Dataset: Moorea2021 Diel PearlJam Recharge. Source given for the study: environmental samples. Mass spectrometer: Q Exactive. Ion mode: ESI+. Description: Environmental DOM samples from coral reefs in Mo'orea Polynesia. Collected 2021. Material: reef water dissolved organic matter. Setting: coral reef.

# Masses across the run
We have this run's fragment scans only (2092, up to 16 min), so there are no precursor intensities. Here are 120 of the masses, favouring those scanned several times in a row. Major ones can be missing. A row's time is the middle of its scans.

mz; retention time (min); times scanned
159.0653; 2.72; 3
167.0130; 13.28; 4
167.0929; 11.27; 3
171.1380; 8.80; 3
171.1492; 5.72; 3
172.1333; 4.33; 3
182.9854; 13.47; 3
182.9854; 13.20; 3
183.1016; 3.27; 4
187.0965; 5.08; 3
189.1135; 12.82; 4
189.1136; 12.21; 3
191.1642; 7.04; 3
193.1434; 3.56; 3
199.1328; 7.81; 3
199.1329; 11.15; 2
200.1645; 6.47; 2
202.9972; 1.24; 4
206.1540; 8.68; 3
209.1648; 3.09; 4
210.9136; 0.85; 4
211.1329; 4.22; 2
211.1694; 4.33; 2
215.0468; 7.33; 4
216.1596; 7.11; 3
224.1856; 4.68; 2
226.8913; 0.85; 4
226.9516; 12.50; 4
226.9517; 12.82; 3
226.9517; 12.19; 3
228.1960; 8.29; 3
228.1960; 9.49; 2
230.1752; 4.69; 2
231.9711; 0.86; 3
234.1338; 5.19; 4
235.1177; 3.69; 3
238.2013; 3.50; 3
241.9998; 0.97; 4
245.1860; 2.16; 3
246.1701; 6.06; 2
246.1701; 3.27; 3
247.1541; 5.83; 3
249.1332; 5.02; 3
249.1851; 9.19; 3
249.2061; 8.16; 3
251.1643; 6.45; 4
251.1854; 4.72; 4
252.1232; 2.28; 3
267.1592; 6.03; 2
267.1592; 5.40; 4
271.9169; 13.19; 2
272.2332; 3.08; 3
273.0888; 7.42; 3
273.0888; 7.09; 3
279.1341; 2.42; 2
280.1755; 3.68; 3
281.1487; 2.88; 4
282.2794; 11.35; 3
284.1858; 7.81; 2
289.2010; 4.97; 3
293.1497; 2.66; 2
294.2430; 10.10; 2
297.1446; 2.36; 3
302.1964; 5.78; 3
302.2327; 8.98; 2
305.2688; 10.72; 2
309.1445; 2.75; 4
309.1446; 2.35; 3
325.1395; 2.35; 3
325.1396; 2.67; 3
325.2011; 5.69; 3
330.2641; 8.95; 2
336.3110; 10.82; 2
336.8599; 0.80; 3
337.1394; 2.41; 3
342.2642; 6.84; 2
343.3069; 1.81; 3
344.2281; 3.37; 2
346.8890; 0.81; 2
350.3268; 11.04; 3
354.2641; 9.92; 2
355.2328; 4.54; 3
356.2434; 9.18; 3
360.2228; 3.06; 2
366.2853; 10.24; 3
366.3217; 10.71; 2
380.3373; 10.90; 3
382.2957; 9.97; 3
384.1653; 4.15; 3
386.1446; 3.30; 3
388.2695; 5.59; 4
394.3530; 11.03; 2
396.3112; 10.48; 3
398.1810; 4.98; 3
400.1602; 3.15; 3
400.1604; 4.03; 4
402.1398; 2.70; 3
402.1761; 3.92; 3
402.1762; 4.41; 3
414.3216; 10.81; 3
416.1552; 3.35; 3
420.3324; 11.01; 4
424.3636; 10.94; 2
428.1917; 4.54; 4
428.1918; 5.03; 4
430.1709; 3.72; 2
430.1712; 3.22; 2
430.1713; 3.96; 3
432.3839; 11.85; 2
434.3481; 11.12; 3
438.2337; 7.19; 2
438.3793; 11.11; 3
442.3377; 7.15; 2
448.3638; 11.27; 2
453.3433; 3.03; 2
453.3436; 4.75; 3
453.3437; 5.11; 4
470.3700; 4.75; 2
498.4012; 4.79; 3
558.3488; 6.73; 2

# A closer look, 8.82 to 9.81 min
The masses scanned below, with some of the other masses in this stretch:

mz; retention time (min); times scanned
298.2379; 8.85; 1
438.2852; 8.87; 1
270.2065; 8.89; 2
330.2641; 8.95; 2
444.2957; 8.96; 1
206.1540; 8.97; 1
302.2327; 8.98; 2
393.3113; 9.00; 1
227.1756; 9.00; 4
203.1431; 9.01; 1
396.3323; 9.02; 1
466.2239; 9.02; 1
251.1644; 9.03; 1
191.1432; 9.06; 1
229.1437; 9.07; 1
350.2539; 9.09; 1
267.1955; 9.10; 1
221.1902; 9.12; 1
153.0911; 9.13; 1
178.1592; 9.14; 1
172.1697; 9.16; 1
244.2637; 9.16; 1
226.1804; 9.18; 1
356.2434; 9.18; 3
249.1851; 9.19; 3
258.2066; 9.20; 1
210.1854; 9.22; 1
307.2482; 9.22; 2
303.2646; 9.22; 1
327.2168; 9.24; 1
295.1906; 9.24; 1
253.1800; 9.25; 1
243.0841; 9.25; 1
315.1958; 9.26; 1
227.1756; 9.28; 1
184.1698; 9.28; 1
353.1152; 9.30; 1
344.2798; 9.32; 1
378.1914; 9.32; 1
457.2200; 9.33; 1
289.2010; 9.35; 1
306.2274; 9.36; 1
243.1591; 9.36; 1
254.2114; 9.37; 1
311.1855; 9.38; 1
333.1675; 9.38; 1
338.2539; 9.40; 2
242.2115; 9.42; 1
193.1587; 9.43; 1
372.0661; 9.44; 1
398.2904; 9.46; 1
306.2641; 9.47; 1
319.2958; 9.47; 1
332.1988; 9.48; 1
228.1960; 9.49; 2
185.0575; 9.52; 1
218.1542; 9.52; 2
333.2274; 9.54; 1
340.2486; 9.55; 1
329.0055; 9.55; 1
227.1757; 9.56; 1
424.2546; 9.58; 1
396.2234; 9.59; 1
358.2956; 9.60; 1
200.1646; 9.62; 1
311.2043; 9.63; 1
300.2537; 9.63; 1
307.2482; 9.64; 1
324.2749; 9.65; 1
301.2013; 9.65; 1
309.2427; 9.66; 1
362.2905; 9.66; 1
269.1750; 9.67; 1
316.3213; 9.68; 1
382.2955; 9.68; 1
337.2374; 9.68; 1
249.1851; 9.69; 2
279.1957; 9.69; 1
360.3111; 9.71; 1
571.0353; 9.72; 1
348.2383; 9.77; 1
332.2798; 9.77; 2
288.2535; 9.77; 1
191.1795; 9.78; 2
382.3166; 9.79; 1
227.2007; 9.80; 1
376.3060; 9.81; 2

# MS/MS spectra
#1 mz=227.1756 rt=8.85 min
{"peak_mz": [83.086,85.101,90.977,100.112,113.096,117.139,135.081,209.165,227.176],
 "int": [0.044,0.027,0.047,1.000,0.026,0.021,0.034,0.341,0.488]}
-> The ion is C12H23N2O2+. Confidence 1.00.
Peak assignments: 83.086 C6H11+; 100.112 C6H14N+; 209.165 C12H21N2O+ (loss of H2O); 227.176 C12H23N2O2+ (precursor)

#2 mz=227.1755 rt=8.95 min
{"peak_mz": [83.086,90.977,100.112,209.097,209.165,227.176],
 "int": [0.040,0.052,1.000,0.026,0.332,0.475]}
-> The ion is C12H23N2O2+. Confidence 1.00.
Peak assignments: 83.086 C6H11+; 100.112 C6H14N+; 209.165 C12H21N2O+ (loss of H2O); 227.176 C12H23N2O2+ (precursor)

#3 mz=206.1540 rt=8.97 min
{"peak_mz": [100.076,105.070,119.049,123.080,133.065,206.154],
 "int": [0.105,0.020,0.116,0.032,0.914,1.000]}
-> C13H20NO+; most likely C13H19NO as [M+H]+. No structure assigned. Confidence 0.99. Likely class: Benzene and substituted derivatives.
Peak assignments: 100.076 C5H10NO+; 119.049 C8H7O+ (loss of C5H13N); 133.065 C9H9O+ (loss of C4H11N); 206.154 C13H20NO+ (precursor)

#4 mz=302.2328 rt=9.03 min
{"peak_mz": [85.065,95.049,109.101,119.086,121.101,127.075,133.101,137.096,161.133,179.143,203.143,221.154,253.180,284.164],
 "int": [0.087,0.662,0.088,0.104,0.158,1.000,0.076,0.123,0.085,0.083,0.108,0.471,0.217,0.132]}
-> C16H32NO4+; most likely C16H28O4 as [M+NH4]+. No structure assigned. Confidence 0.93.
Peak assignments: 85.065 C5H9O+; 95.049 C6H7O+; 109.101 C8H13+; 119.086 C9H11+; 121.101 C9H13+; 127.075 C7H11O2+; 133.101 C10H13+; 137.096 C9H13O+; 161.133 C12H17+; 203.143 C14H19O+; 221.154 C14H21O2+; 253.180 C15H25O3+

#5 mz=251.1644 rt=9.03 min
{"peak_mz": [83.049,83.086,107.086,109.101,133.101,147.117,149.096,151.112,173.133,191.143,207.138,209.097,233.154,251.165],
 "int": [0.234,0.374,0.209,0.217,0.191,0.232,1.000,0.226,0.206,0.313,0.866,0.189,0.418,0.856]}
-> C15H23O3+; most likely C15H22O3 as [M+H]+. No structure assigned. Confidence 0.70.
Peak assignments: 83.049 C5H7O+; 83.086 C6H11+; 107.086 C8H11+; 109.101 C8H13+; 133.101 C10H13+; 147.117 C11H15+; 149.096 C10H13O+; 151.112 C10H15O+; 173.133 C13H17+ (loss of C2H6O3); 191.143 C13H19O+ (loss of C2H4O2); 207.138 C13H19O2+ (loss of C2H4O); 233.154 C15H21O2+ (loss of H2O); 251.165 C15H23O3+ (precursor)

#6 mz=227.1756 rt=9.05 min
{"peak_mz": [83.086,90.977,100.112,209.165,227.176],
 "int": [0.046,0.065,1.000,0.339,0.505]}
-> The ion is C12H23N2O2+. Confidence 1.00.
Peak assignments: 83.086 C6H11+; 100.112 C6H14N+; 209.165 C12H21N2O+ (loss of H2O); 227.176 C12H23N2O2+ (precursor)

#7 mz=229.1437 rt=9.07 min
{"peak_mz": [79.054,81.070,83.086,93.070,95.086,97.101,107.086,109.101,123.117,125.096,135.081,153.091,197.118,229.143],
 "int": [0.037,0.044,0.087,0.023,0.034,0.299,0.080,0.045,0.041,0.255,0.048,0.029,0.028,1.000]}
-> The ion is C12H21O4+. Confidence 1.00.
Peak assignments: 79.054 C6H7+; 81.070 C6H9+; 83.086 C6H11+; 93.070 C7H9+; 95.086 C7H11+; 97.101 C7H13+; 107.086 C8H11+; 109.101 C8H13+; 123.117 C9H15+; 125.096 C8H13O+; 135.081 C9H11O+; 153.091 C9H13O2+ (loss of C3H8O2); 197.118 C11H17O3+ (loss of CH4O); 229.143 C12H21O4+ (precursor)

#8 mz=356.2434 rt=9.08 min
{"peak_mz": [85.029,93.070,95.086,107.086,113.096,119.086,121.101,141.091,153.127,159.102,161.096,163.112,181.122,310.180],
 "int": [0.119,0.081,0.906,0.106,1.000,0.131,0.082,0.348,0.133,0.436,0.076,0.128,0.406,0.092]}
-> The ion is C19H34NO5+. Confidence 1.00.
Peak assignments: 85.029 C4H5O2+; 93.070 C7H9+; 95.086 C7H11+; 107.086 C8H11+; 113.096 C7H13O+; 119.086 C9H11+; 121.101 C9H13+; 141.091 C8H13O2+; 153.127 C10H17O+; 159.102 C8H15O3+; 161.096 C11H13O+; 163.112 C11H15O+; 181.122 C11H17O2+

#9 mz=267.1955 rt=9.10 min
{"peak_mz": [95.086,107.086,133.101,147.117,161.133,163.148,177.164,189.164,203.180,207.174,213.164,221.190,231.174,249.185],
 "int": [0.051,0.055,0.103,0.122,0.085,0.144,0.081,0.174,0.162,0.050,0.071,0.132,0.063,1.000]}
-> C16H27O3+; most likely C16H26O3 as [M+H]+. No structure assigned. Confidence 0.96.
Peak assignments: 95.086 C7H11+; 107.086 C8H11+; 133.101 C10H13+; 147.117 C11H15+; 161.133 C12H17+; 163.148 C12H19+; 177.164 C13H21+ (loss of C3H6O3); 189.164 C14H21+ (loss of C2H6O3); 203.180 C15H23+ (loss of CH2O2 + H2O); 207.174 C14H23O+ (loss of C2H4O2); 213.164 C16H21+ (loss of 3 H2O); 221.190 C15H25O+ (loss of CH2O2); 231.174 C16H23O+ (loss of 2 H2O); 249.185 C16H25O2+ (loss of H2O)

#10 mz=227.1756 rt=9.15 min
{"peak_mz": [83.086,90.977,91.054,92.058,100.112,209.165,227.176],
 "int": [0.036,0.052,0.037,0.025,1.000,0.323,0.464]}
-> The ion is C12H23N2O2+. Confidence 1.00.
Peak assignments: 100.112 C6H14N+; 209.165 C12H21N2O+ (loss of H2O); 227.176 C12H23N2O2+ (precursor)

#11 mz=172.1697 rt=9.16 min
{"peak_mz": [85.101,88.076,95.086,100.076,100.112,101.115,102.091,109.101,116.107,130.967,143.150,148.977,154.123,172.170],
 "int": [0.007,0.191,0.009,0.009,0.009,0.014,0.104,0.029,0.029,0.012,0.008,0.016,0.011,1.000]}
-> C10H22NO+; most likely C10H21NO as [M+H]+. No structure assigned. Confidence 0.97.
Peak assignments: 88.076 C4H10NO+ (loss of C6H12); 95.086 C7H11+; 100.076 C5H10NO+ (loss of C5H12); 100.112 C6H14N+ (loss of C4H8O); 102.091 C5H12NO+ (loss of C5H10); 109.101 C8H13+; 116.107 C6H14NO+ (loss of C4H8); 172.170 C10H22NO+ (precursor)
Candidates for C10H21NO [M+H]+, with the chance of each: 0.12 Decanamide, CCCCCCCCCC(N)=O; 0.07 N,N-Dimethyloctanamide, CCCCCCCC(=O)N(C)C; 0.81 other

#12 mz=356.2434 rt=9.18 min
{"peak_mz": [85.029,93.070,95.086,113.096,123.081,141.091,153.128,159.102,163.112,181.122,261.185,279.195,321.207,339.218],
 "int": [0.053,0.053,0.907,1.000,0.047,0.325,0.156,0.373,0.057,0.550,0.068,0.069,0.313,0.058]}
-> The ion is C19H34NO5+. Confidence 1.00.
Peak assignments: 85.029 C4H5O2+; 93.070 C7H9+; 95.086 C7H11+; 113.096 C7H13O+; 123.081 C8H11O+; 141.091 C8H13O2+; 153.128 C10H17O+; 159.102 C8H15O3+; 163.112 C11H15O+; 181.122 C11H17O2+; 261.185 C17H25O2+; 279.195 C17H27O3+ (loss of C2H7NO2); 321.207 C19H29O4+ (loss of H2O + NH3); 339.218 C19H31O5+ (loss of NH3)

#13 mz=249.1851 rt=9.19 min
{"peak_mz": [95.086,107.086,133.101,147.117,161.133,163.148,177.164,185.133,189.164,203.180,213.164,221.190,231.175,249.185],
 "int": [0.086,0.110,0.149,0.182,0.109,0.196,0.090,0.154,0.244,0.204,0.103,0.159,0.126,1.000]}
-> The ion is C16H25O2+. Confidence 1.00.
Peak assignments: 95.086 C7H11+; 107.086 C8H11+; 133.101 C10H13+; 147.117 C11H15+; 161.133 C12H17+ (loss of C4H8O2); 163.148 C12H19+ (loss of C4H6O2); 177.164 C13H21+ (loss of C3H4O2); 185.133 C14H17+; 189.164 C14H21+ (loss of C2H4O2); 203.180 C15H23+ (loss of CH2O2); 213.164 C16H21+ (loss of 2 H2O); 221.190 C15H25O+ (loss of CO); 231.175 C16H23O+ (loss of H2O); 249.185 C16H25O2+ (precursor)

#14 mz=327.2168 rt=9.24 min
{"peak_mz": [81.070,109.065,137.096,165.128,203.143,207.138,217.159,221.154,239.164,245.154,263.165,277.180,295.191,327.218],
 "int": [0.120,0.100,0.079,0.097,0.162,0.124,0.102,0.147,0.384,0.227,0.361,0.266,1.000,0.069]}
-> The ion is C18H31O5+. Confidence 1.00.
Peak assignments: 81.070 C6H9+; 109.065 C7H9O+; 137.096 C9H13O+; 165.128 C11H17O+; 207.138 C13H19O2+; 217.159 C15H21O+; 221.154 C14H21O2+; 239.164 C14H23O3+ (loss of C4H8O2); 245.154 C16H21O2+; 263.165 C16H23O3+; 277.180 C17H25O3+; 295.191 C17H27O4+ (loss of CH4O); 327.218 C18H31O5+ (precursor)

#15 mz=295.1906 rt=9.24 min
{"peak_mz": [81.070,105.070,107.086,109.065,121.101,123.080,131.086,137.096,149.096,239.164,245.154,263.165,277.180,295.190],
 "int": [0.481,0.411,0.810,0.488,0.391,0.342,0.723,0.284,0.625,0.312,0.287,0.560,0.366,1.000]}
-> The ion is C17H27O4+. Confidence 1.00.
Peak assignments: 81.070 C6H9+; 105.070 C8H9+; 107.086 C8H11+; 109.065 C7H9O+; 121.101 C9H13+; 123.080 C8H11O+; 131.086 C10H11+; 137.096 C9H13O+; 149.096 C10H13O+; 239.164 C14H23O3+ (loss of C3H4O); 245.154 C16H21O2+; 263.165 C16H23O3+ (loss of CH4O); 277.180 C17H25O3+ (loss of H2O); 295.190 C17H27O4+ (precursor)

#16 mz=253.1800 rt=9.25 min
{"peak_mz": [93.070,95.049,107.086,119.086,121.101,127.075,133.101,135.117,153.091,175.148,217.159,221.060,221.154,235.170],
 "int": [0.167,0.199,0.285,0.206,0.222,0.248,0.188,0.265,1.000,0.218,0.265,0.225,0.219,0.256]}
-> C15H25O3+; most likely C15H24O3 as [M+H]+. No structure assigned. Confidence 0.91.
Peak assignments: 93.070 C7H9+; 95.049 C6H7O+; 107.086 C8H11+; 119.086 C9H11+; 121.101 C9H13+; 127.075 C7H11O2+; 133.101 C10H13+; 135.117 C10H15+; 153.091 C9H13O2+; 175.148 C13H19+ (loss of C2H6O3); 217.159 C15H21O+ (loss of 2 H2O); 221.154 C14H21O2+ (loss of CH4O); 235.170 C15H23O2+ (loss of H2O)

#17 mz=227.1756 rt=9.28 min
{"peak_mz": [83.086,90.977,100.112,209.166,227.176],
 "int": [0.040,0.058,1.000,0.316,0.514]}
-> The ion is C12H23N2O2+. Confidence 1.00.
Peak assignments: 83.086 C6H11+; 100.112 C6H14N+; 209.166 C12H21N2O+ (loss of H2O); 227.176 C12H23N2O2+ (precursor)

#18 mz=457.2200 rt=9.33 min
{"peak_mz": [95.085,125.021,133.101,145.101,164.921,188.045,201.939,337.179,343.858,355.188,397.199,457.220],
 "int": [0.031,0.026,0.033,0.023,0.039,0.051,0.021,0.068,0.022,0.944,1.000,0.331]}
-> Best ion formula, uncertain: C24H34NaO7+. Confidence 0.84.
Peak assignments: 337.179 C20H26NaO3+; 355.188 C20H28NaO4+; 397.199 C22H30NaO5+ (loss of C2H4O2); 457.220 C24H34NaO7+ (precursor)
Candidates for C24H34O7 [M+Na]+, with the chance of each: 0.16 COC12C(O)CC3(C)C(CCC3(O)C(=O)COC(C)=O)C1CCC1=CC(=O)CCC12C; 0.84 other

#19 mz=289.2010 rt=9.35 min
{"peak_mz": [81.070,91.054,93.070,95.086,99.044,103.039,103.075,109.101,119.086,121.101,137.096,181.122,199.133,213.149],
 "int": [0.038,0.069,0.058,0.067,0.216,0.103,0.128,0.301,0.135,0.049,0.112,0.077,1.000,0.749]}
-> C15H29O5+; most likely C15H28O5 as [M+H]+. No structure assigned. Confidence 0.94.
Peak assignments: 91.054 C7H7+; 93.070 C7H9+; 95.086 C7H11+; 99.044 C5H7O2+; 103.039 C4H7O3+; 103.075 C5H11O2+; 109.101 C8H13+; 119.086 C9H11+; 121.101 C9H13+; 137.096 C9H13O+; 199.133 C11H19O3+ (loss of C4H10O2); 213.149 C12H21O3+ (loss of C3H8O2)

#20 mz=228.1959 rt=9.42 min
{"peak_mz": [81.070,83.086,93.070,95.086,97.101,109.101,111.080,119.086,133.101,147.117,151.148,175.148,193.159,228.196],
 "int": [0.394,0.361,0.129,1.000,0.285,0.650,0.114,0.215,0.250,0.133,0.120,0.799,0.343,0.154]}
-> The ion is C13H26NO2+. Confidence 1.00.
Peak assignments: 81.070 C6H9+; 83.086 C6H11+; 93.070 C7H9+; 95.086 C7H11+; 97.101 C7H13+; 109.101 C8H13+; 111.080 C7H11O+; 119.086 C9H11+; 133.101 C10H13+; 147.117 C11H15+; 151.148 C11H19+ (loss of C2H7NO2); 175.148 C13H19+ (loss of 2 H2O + NH3); 193.159 C13H21O+ (loss of H2O + NH3); 228.196 C13H26NO2+ (precursor)

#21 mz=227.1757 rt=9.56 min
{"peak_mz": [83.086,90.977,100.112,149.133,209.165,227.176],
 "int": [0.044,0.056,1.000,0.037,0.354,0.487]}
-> The ion is C12H23N2O2+. Confidence 1.00.
Peak assignments: 83.086 C6H11+; 100.112 C6H14N+; 209.165 C12H21N2O+ (loss of H2O); 227.176 C12H23N2O2+ (precursor)

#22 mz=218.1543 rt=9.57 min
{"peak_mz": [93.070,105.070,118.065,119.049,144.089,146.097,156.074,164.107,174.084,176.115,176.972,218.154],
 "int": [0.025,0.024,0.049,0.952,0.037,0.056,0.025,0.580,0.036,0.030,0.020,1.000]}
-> C14H20NO+; most likely C14H19NO as [M+H]+. No structure assigned. Confidence 0.98.
Peak assignments: 118.065 C8H8N+; 119.049 C8H7O+ (loss of C6H13N); 146.097 C10H12N+ (loss of C4H8O); 164.107 C10H14NO+ (loss of C4H6); 218.154 C14H20NO+ (precursor)

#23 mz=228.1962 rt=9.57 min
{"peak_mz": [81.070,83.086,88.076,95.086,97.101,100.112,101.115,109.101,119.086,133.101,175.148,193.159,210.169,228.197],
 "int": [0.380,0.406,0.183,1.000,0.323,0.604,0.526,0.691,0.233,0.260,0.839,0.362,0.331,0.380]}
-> The ion is C13H26NO2+. Confidence 1.00. Likely class: Fatty Acyls.
Peak assignments: 81.070 C6H9+; 83.086 C6H11+; 88.076 C4H10NO+; 95.086 C7H11+; 97.101 C7H13+; 100.112 C6H14N+; 109.101 C8H13+; 119.086 C9H11+; 133.101 C10H13+; 175.148 C13H19+ (loss of 2 H2O + NH3); 193.159 C13H21O+ (loss of H2O + NH3); 228.197 C13H26NO2+ (precursor)

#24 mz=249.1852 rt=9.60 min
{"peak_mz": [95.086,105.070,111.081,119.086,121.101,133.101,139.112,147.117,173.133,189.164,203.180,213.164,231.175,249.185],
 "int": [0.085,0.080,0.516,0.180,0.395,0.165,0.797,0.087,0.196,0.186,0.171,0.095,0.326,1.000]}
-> The ion is C16H25O2+. Confidence 1.00.
Peak assignments: 95.086 C7H11+; 105.070 C8H9+; 111.081 C7H11O+; 119.086 C9H11+; 121.101 C9H13+; 133.101 C10H13+; 139.112 C9H15O+; 147.117 C11H15+; 173.133 C13H17+ (loss of C3H8O2); 189.164 C14H21+ (loss of C2H4O2); 203.180 C15H23+ (loss of CH2O2); 213.164 C16H21+ (loss of 2 H2O); 231.175 C16H23O+ (loss of H2O); 249.185 C16H25O2+ (precursor)

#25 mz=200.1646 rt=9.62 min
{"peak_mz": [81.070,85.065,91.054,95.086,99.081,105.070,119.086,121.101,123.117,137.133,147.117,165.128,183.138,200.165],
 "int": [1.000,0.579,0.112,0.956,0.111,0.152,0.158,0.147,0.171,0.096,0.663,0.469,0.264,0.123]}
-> The ion is C11H22NO2+. Confidence 0.96.
Peak assignments: 81.070 C6H9+; 85.065 C5H9O+; 91.054 C7H7+; 95.086 C7H11+; 99.081 C6H11O+; 105.070 C8H9+; 119.086 C9H11+; 121.101 C9H13+; 123.117 C9H15+ (loss of C2H7NO2); 137.133 C10H17+ (loss of CH5NO2); 147.117 C11H15+ (loss of 2 H2O + NH3); 165.128 C11H17O+ (loss of H2O + NH3); 183.138 C11H19O2+ (loss of NH3); 200.165 C11H22NO2+ (precursor)

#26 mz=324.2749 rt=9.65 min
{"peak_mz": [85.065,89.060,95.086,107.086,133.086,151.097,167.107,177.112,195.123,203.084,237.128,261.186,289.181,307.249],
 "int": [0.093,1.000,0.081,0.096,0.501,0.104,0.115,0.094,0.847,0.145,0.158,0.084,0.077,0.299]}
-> Mass differences fit NH3 to 307.249. Fragments with one fitting formula: 151.097 C6H15O4+, 107.086 C8H11+, 95.086 C7H11+, 89.060 C4H9O2+, 85.065 C5H9O+. Often a marker: 89.060 (polyethylene glycol unit); isomers are possible.

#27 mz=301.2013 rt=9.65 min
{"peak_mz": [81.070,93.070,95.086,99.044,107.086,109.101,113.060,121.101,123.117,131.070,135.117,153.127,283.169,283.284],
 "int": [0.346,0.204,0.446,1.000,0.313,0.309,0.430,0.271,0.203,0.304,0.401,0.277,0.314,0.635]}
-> The ion is C16H29O5+. Confidence 0.92.
Peak assignments: 81.070 C6H9+; 93.070 C7H9+; 95.086 C7H11+; 99.044 C5H7O2+; 107.086 C8H11+; 109.101 C8H13+; 113.060 C6H9O2+; 121.101 C9H13+; 123.117 C9H15+; 131.070 C6H11O3+; 135.117 C10H15+; 153.127 C10H17O+

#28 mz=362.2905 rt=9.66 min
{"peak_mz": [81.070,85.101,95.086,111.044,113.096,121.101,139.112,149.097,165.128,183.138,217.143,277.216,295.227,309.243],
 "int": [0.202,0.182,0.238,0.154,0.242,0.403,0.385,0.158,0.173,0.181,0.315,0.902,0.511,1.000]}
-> A weak lead: FA 18:1;O3 methyl ester, C19H36O5, [M+NH4]+. Confidence 0.54.
Peak assignments: 81.070 C6H9+; 85.101 C6H13+; 95.086 C7H11+; 111.044 C6H7O2+; 113.096 C7H13O+; 121.101 C9H13+; 139.112 C9H15O+; 149.097 C10H13O+; 165.128 C11H17O+; 183.138 C11H19O2+; 217.143 C11H21O4+; 277.216 C18H29O2+; 295.227 C18H31O3+; 309.243 C19H33O3+ (loss of 2 H2O + NH3)

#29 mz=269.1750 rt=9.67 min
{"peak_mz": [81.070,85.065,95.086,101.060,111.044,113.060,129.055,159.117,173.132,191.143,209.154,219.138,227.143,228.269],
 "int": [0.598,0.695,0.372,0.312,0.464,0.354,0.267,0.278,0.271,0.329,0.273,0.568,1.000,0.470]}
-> The ion is C15H25O4+. Confidence 0.99.
Peak assignments: 81.070 C6H9+; 85.065 C5H9O+; 95.086 C7H11+; 101.060 C5H9O2+; 111.044 C6H7O2+; 113.060 C6H9O2+; 129.055 C6H9O3+; 159.117 C12H15+; 173.132 C13H17+; 191.143 C13H19O+ (loss of C2H6O3); 209.154 C13H21O2+ (loss of C2H4O2); 219.138 C14H19O2+

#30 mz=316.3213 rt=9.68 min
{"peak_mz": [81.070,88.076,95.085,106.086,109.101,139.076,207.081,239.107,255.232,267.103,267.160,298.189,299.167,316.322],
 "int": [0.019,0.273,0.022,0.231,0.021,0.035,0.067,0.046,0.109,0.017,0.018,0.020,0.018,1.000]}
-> The ion is C19H42NO2+. Confidence 0.99.
Peak assignments: 81.070 C6H9+; 95.085 C7H11+; 109.101 C8H13+; 316.322 C19H42NO2+ (precursor)

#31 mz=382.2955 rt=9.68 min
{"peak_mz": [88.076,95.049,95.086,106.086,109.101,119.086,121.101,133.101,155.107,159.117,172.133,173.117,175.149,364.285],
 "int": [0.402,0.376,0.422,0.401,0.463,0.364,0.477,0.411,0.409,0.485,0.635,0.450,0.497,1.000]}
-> The ion is C22H40NO4+. Confidence 0.97.
Peak assignments: 88.076 C4H10NO+; 95.049 C6H7O+; 95.086 C7H11+; 106.086 C4H12NO2+; 109.101 C8H13+; 119.086 C9H11+; 121.101 C9H13+; 133.101 C10H13+; 155.107 C9H15O2+; 159.117 C12H15+; 172.133 C9H18NO2+; 173.117 C9H17O3+; 175.149 C13H19+; 364.285 C22H38NO3+ (loss of H2O)

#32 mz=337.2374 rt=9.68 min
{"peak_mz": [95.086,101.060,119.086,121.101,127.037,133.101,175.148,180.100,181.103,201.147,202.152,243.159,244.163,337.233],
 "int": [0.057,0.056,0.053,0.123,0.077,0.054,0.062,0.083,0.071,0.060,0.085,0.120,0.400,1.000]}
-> Fragments with one fitting formula: 133.101 C10H13+, 121.101 C9H13+, 119.086 C9H11+, 101.060 C5H9O2+, 95.086 C7H11+.

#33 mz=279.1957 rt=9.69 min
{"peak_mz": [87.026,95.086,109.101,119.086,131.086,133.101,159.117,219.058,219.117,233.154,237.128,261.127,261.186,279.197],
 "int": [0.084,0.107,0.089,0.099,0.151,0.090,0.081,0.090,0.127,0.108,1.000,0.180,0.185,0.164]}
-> The ion is C17H27O3+. Much of the strong signal is not assigned to this ion.

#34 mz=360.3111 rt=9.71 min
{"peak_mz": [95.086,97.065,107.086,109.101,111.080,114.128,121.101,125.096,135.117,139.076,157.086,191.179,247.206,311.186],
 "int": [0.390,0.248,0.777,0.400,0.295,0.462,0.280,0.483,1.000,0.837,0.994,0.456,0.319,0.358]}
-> Best ion formula, uncertain: C20H42NO4+. This scan alone may not settle the call. Confidence 0.81.
Peak assignments: 95.086 C7H11+; 97.065 C6H9O+; 107.086 C8H11+; 109.101 C8H13+; 111.080 C7H11O+; 121.101 C9H13+; 125.096 C8H13O+; 135.117 C10H15+; 139.076 C8H11O2+; 157.086 C8H13O3+; 191.179 C14H23+; 247.206 C17H27O+

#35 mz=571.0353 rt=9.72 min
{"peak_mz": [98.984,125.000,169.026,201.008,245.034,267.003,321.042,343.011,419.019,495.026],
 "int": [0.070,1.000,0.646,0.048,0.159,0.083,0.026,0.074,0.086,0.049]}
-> C16H33Cl4O9P2+; most likely C16H32Cl4O9P2 as [M+H]+. No structure assigned. Confidence 0.78.
Candidates for C16H32Cl4O9P2 [M+H]+, with the chance of each: 0.22 CC(Cl)COP(=O)(OCCOCCOP(=O)(OCC(C)Cl)OCC(C)Cl)OCC(C)Cl; 0.19 CC(CCl)OP(=O)(OCCOCCOP(=O)(OC(C)CCl)OC(C)CCl)OC(C)CCl; 0.04 O=P(OCCCCl)(OCCCCl)OCCOCCOP(=O)(OCCCCl)OCCCCl; 0.55 other

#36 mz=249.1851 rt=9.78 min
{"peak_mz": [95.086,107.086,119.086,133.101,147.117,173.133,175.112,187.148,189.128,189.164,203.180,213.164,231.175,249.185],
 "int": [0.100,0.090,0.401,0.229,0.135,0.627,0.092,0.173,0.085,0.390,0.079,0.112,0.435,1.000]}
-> The ion is C16H25O2+. Confidence 1.00.
Peak assignments: 95.086 C7H11+; 107.086 C8H11+; 119.086 C9H11+; 133.101 C10H13+; 147.117 C11H15+; 173.133 C13H17+ (loss of C3H8O2); 175.112 C12H15O+ (loss of C4H10O); 187.148 C14H19+ (loss of C2H6O2); 189.128 C13H17O+ (loss of C3H8O); 189.164 C14H21+ (loss of C2H4O2); 203.180 C15H23+ (loss of CH2O2); 213.164 C16H21+ (loss of 2 H2O); 231.175 C16H23O+ (loss of H2O); 249.185 C16H25O2+ (precursor)

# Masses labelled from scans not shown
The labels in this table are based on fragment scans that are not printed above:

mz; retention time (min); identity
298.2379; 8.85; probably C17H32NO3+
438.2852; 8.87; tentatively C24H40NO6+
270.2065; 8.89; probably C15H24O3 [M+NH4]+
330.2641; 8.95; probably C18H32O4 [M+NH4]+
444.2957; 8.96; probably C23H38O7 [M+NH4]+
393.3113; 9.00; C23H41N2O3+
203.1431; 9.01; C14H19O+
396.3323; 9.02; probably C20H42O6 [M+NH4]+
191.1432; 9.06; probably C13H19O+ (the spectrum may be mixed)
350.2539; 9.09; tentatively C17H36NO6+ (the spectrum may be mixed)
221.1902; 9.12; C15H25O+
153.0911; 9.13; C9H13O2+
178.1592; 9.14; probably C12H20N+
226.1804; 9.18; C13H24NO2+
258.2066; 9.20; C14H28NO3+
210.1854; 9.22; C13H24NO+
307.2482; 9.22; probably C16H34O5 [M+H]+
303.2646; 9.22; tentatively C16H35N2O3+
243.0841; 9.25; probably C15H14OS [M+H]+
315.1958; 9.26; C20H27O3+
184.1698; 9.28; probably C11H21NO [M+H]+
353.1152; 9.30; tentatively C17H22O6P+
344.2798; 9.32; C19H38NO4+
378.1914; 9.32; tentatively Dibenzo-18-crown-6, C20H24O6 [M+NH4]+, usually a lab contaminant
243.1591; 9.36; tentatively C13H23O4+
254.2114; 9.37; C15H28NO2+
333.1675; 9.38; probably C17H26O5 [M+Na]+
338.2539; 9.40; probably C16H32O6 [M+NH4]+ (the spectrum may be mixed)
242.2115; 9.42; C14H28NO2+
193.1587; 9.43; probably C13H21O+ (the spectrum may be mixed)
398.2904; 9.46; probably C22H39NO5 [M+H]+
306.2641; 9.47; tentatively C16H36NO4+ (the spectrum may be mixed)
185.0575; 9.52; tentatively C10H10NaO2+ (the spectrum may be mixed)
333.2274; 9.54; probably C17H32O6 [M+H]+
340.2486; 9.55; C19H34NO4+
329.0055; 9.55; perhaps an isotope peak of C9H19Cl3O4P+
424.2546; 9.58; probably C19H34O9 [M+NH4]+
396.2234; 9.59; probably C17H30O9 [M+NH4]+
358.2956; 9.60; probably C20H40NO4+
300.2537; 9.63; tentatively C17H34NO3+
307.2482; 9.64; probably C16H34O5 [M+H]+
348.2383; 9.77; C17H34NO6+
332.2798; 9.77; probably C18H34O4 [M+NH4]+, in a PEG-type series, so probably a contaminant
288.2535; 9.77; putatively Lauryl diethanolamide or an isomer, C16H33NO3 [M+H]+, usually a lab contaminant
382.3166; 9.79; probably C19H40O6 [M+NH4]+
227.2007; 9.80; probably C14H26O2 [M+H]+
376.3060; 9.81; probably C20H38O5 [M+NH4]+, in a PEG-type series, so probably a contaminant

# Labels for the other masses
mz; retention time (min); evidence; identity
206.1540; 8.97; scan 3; probably C13H19NO [M+H]+
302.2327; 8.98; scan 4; probably C16H28O4 [M+NH4]+
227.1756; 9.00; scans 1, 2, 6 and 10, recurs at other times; C12H23N2O2+ (perhaps background, or a peak's tail)
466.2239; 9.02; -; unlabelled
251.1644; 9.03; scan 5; probably C15H22O3 [M+H]+
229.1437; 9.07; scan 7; C12H21O4+
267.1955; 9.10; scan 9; probably C16H26O3 [M+H]+
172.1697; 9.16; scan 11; probably C10H21NO [M+H]+
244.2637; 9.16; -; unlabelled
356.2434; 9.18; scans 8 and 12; C19H34NO5+
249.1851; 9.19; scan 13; C16H25O2+
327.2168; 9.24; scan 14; C18H31O5+
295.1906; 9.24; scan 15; C17H27O4+
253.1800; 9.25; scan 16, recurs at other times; probably C15H24O3 [M+H]+ (perhaps background, or a peak's tail)
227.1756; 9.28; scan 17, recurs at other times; C12H23N2O2+ (perhaps background, or a peak's tail)
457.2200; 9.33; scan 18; tentatively C24H34NaO7+
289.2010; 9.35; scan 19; probably C15H28O5 [M+H]+
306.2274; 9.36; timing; probably [M+NH4]+ of the molecule that gives 289.2010 (C15H28O5)
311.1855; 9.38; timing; probably [M+H]+ of the molecule that gives 333.1675 (C17H26O5)
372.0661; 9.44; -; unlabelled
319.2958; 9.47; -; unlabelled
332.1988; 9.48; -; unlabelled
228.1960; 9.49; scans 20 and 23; C13H26NO2+
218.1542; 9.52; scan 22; probably C14H19NO [M+H]+
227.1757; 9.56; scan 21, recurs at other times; C12H23N2O2+ (perhaps background, or a peak's tail)
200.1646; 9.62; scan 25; C11H22NO2+
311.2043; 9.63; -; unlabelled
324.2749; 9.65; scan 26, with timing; probably [M+NH4]+ of the molecule that gives 307.2482 (C16H34O5)
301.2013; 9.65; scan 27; C16H29O5+
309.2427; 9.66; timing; probably [M+H-2H2O]+ of the molecule that gives 362.2905 (tentatively FA 18:1;O3 methyl ester)
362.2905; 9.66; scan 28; tentatively FA 18:1;O3 methyl ester, C19H36O5 [M+NH4]+
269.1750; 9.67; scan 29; C15H25O4+
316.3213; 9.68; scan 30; C19H42NO2+
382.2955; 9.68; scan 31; C22H40NO4+
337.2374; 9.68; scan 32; unlabelled
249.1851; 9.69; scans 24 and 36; C16H25O2+
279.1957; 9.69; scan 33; probably C17H27O3+ (the spectrum may be mixed)
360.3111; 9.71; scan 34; tentatively C20H42NO4+
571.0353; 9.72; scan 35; probably C16H32Cl4O9P2 [M+H]+
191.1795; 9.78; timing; probably [M+H-2H2O]+ of the molecule that gives 227.2007 (C14H26O2)

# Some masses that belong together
- At 9.35 min, 2 masses probably come from one molecule, C15H28O5: 289.2010 [M+H]+ and 306.2274 [M+NH4]+.
- At 9.38 min, 2 masses probably come from one molecule, C17H26O5: 333.1675 [M+Na]+ and 311.1855 [M+H]+.
- At 9.64 min, 2 masses probably come from one molecule, C16H34O5: 307.2482 [M+H]+ and 324.2749 [M+NH4]+.
- At 9.66 min, 2 masses probably come from one molecule, tentatively FA 18:1;O3 methyl ester (C19H36O5): 362.2905 [M+NH4]+ and 309.2427 [M+H-2H2O]+.
- At 9.80 min, 2 masses probably come from one molecule, C14H26O2: 227.2007 [M+H]+ and 191.1795 [M+H-2H2O]+.